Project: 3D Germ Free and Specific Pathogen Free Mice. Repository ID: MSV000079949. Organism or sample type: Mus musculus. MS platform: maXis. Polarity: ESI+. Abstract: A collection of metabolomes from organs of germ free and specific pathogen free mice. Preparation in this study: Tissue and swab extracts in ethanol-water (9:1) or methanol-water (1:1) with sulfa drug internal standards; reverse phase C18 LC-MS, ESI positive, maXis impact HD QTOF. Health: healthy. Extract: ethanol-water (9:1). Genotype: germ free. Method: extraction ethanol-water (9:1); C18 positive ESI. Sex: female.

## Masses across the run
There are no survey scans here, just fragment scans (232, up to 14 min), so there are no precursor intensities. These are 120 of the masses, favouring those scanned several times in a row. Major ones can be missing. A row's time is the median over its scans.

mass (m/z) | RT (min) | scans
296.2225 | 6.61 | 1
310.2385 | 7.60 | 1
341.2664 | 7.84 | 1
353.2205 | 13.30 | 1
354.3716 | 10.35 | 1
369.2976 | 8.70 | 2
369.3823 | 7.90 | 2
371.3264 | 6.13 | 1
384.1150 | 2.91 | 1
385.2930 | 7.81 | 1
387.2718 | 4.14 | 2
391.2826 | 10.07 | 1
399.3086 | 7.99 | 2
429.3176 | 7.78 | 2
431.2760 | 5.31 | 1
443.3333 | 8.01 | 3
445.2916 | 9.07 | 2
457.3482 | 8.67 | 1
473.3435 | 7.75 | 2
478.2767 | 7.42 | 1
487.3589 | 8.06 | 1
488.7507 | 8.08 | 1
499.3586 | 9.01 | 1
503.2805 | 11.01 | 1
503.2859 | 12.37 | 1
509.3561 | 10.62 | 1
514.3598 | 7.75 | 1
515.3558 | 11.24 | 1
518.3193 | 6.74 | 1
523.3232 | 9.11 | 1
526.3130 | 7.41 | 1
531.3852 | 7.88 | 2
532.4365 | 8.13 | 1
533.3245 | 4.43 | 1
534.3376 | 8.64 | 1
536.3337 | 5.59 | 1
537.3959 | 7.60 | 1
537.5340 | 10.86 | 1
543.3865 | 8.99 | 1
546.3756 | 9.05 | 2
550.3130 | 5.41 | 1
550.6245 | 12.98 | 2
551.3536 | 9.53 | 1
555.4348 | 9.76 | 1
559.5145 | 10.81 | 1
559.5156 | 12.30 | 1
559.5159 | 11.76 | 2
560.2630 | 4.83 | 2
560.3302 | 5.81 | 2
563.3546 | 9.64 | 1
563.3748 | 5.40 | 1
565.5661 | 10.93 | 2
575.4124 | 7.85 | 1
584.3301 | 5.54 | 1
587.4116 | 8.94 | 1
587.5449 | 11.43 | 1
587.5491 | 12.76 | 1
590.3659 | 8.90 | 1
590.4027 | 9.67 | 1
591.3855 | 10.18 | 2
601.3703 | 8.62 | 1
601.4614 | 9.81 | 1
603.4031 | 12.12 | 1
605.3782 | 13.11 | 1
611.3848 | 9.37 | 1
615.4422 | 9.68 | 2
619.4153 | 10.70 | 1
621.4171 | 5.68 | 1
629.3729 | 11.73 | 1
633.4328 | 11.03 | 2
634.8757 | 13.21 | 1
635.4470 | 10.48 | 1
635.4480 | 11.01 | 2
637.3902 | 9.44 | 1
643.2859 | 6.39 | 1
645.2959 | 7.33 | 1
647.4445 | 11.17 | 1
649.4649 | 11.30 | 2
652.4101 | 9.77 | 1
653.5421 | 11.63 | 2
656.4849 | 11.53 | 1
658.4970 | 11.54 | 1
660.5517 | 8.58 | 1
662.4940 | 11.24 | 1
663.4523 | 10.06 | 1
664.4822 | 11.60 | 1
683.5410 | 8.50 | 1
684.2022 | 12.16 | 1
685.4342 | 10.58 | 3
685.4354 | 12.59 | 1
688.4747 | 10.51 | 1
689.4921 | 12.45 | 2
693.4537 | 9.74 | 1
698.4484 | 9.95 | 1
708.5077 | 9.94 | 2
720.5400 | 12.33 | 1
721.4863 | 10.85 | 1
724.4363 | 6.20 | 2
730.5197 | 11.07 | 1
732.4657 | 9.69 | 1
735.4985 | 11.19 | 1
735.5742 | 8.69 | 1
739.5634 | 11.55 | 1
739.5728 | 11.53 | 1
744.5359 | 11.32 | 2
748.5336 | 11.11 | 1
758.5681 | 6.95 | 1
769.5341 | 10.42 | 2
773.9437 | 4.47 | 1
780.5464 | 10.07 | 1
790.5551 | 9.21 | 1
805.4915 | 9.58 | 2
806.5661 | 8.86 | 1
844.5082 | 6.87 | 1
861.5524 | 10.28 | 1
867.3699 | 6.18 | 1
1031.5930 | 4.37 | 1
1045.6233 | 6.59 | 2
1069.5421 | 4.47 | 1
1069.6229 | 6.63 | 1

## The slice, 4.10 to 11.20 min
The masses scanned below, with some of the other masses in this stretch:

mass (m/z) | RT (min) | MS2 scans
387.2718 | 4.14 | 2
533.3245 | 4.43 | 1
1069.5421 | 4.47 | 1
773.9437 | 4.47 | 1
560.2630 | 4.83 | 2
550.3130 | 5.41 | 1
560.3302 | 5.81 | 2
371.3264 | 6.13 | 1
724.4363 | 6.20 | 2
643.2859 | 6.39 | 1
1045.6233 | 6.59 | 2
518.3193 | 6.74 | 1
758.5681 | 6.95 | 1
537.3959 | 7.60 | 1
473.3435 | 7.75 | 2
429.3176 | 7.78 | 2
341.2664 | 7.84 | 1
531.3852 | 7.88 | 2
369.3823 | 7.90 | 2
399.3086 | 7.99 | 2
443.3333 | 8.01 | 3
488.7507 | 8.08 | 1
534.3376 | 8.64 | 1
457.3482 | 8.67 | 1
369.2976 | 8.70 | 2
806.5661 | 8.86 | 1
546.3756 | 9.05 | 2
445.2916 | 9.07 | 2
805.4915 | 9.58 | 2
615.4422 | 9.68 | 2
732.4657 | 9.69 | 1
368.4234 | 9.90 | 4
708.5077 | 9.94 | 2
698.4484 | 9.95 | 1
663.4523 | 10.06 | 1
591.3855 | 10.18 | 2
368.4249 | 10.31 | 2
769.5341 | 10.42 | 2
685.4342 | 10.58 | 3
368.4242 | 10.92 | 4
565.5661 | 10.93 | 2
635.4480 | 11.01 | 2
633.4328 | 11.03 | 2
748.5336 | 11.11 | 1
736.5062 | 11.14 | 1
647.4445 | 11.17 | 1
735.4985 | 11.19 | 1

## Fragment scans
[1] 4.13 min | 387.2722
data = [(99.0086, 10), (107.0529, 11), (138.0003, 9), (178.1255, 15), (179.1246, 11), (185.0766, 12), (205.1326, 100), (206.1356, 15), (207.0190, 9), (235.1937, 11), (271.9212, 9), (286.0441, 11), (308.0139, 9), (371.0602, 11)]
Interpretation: Best ion formula, uncertain: C20H36N4NaO2+. This scan alone may not settle the call. (p = 0.76).
Annotated peaks: m/z 205.1326 C12H17N2O+ | m/z 235.1937 C15H25NO+•

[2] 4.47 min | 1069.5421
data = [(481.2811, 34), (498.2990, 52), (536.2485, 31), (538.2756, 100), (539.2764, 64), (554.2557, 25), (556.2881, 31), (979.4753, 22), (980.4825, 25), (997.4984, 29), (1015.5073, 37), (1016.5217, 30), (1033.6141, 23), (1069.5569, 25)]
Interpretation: Best ion formula, uncertain: C52H90KN2O14S2+. Another ion of the same compound would help confirm this.

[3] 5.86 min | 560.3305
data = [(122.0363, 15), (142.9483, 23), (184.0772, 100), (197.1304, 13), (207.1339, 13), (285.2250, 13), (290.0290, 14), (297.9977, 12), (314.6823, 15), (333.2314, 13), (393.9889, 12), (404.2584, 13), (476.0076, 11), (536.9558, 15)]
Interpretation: Best ion formula, uncertain: C28H51NO8P+. This scan alone may not settle the call.

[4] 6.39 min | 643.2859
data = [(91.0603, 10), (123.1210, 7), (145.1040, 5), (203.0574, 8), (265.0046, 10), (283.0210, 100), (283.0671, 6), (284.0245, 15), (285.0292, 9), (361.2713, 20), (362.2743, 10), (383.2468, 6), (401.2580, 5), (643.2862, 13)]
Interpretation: Tentatively the lipid LPI 20:4 (C29H49O12P, [M+Na]+). (p = 0.65).
Annotated peaks: m/z 361.2713 C21H38NaO3+ | m/z 643.2862 C29H49NaO12P+ precursor

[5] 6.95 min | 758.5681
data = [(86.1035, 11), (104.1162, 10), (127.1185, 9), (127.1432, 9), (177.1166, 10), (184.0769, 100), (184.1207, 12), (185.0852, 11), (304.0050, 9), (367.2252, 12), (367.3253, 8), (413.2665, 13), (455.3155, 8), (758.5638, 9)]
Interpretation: Ion formula C42H81NO8P+; adduct and structure open.

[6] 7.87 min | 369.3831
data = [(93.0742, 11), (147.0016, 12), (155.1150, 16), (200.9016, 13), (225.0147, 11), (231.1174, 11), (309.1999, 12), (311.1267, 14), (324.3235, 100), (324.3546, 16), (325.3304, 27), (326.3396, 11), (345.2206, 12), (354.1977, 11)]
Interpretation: Best ion formula, uncertain: C23H49N2O+. Much of the strong signal is not assigned to this ion.

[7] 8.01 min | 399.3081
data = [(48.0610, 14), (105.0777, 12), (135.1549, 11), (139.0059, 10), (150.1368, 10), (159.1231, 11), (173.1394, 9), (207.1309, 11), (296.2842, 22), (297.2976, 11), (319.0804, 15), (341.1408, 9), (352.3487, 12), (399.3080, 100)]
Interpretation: Low-mass fragments fit 173.1394 C7H17N4O+, 159.1231 C6H15N4O+.

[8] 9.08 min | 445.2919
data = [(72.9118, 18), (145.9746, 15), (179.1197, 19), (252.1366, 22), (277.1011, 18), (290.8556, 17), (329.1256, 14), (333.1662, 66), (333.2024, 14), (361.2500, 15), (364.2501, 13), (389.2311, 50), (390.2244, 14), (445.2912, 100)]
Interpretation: Best ion formula, uncertain: C25H42NaO5+. Another ion of the same compound would help confirm this.

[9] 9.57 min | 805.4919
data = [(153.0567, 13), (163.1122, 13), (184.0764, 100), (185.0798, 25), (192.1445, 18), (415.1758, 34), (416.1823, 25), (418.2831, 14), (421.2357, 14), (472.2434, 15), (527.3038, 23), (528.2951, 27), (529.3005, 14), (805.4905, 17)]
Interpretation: Low-mass fragments fit 163.1122 C11H15O+.

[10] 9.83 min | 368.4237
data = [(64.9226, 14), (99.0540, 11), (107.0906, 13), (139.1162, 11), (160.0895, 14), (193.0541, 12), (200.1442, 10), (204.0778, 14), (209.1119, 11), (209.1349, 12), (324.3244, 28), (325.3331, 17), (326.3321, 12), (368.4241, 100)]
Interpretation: Best ion formula, uncertain: C25H54N+. This scan alone may not settle the call. Much of the strong signal is not assigned to this ion.

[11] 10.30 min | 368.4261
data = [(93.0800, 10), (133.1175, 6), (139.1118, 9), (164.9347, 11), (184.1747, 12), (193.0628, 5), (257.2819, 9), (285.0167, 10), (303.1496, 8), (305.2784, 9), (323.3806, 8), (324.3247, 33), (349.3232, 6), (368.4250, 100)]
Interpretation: Best ion formula, uncertain: C25H54N+. This scan alone may not settle the call.

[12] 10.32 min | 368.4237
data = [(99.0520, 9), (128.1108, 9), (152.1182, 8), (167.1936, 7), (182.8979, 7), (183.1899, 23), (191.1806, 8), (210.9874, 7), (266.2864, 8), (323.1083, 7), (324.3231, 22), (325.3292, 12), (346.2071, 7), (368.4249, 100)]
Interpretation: Best ion formula, uncertain: C25H54N+. This scan alone may not settle the call.

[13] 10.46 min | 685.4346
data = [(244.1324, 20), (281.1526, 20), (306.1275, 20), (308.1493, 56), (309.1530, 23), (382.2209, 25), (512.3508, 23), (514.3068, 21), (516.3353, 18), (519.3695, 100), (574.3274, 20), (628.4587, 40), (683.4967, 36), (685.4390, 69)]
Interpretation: Ion formula C42H63NaO4P+; adduct and structure open. Another ion of the same compound would help confirm this.

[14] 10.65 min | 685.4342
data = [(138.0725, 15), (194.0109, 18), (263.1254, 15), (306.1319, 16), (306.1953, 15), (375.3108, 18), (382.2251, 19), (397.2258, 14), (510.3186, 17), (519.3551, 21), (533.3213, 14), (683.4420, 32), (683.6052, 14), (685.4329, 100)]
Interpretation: Ion formula C42H63NaO4P+; adduct and structure open. Another ion of the same compound would help confirm this.

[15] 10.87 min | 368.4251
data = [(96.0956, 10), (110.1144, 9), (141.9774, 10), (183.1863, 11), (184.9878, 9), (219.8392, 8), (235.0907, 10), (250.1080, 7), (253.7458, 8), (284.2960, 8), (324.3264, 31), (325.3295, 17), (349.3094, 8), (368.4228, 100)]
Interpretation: Best ion formula, uncertain: C25H54N+. This scan alone may not settle the call.

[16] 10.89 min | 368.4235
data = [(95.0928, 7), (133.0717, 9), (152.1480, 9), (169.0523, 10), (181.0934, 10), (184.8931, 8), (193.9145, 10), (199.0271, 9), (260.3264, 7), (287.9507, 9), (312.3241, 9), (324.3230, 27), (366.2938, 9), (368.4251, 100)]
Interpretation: Best ion formula, uncertain: C25H54N+. This scan alone may not settle the call.

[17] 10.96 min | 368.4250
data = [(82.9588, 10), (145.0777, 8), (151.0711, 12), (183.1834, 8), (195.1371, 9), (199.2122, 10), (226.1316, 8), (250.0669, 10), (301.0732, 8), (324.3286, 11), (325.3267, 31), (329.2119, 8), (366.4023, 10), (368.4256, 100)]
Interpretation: Best ion formula, uncertain: C25H54N+. This scan alone may not settle the call.

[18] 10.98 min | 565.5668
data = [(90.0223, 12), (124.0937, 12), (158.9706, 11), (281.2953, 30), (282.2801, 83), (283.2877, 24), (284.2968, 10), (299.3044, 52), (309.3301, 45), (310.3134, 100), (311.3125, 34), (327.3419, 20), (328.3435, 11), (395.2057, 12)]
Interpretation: Best ion formula, uncertain: C36H73N2O2+. This scan alone may not settle the call.

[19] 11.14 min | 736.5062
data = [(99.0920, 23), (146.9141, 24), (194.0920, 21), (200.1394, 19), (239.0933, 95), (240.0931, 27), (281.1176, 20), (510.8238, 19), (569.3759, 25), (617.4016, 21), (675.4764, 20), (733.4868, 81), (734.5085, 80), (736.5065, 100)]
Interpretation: Low-mass fragments fit 99.0920 C5H11N2+.

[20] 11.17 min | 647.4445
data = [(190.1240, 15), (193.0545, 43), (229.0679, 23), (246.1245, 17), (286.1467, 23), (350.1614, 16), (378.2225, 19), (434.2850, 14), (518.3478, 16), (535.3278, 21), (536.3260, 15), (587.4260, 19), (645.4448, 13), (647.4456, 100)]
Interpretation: Neutral losses: C2H4O2 to 587.4260.

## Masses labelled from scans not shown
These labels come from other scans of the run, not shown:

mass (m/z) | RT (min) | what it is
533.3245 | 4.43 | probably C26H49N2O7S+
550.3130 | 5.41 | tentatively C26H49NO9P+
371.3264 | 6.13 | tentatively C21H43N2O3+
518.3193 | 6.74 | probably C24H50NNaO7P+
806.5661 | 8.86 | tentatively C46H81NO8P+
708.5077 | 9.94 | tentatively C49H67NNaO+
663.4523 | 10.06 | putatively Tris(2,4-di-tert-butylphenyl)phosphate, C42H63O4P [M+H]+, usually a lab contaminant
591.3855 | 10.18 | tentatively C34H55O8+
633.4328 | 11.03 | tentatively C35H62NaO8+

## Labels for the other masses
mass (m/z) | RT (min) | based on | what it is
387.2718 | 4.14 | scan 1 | tentatively C20H36N4NaO2+
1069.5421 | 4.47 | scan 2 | tentatively C52H90KN2O14S2+
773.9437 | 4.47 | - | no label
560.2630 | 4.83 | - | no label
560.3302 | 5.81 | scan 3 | tentatively C28H51NO8P+
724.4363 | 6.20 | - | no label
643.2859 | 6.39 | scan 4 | tentatively LPI 20:4, C29H49O12P [M+Na]+
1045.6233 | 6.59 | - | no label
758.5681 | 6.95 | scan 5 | probably C42H81NO8P+
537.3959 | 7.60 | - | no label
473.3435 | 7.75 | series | probably a PEG-type polymer or detergent, in a series 44.026 Da apart in neutral mass
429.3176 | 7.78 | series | probably a PEG-type polymer or detergent, in a series 44.026 Da apart in neutral mass
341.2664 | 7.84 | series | probably a PEG-type polymer or detergent, in a series 44.026 Da apart in neutral mass
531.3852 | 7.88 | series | probably a PEG-type polymer or detergent, in a series 44.026 Da apart in neutral mass
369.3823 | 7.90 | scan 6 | tentatively C23H49N2O+ (the spectrum may be mixed)
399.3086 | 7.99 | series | probably a PEG-type polymer or detergent, in a series 44.026 Da apart in neutral mass
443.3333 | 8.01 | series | probably a PEG-type polymer or detergent, in a series 44.026 Da apart in neutral mass
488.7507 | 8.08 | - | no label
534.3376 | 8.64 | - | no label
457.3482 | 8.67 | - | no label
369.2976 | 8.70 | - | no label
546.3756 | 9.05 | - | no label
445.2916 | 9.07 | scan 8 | tentatively C25H42NaO5+
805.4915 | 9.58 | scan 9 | no label
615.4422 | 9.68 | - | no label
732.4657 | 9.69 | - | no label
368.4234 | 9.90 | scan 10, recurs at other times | tentatively C25H54N+ (the spectrum may be mixed) (perhaps background, or a peak's tail)
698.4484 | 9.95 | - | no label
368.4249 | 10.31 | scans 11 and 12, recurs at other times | tentatively C25H54N+ (perhaps background, or a peak's tail)
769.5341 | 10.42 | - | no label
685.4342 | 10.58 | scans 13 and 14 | probably C42H63NaO4P+
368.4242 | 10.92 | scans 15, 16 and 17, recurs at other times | tentatively C25H54N+ (perhaps background, or a peak's tail)
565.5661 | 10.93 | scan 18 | tentatively C36H73N2O2+
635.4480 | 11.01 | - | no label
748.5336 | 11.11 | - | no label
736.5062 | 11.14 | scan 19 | no label
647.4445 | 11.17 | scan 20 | no label
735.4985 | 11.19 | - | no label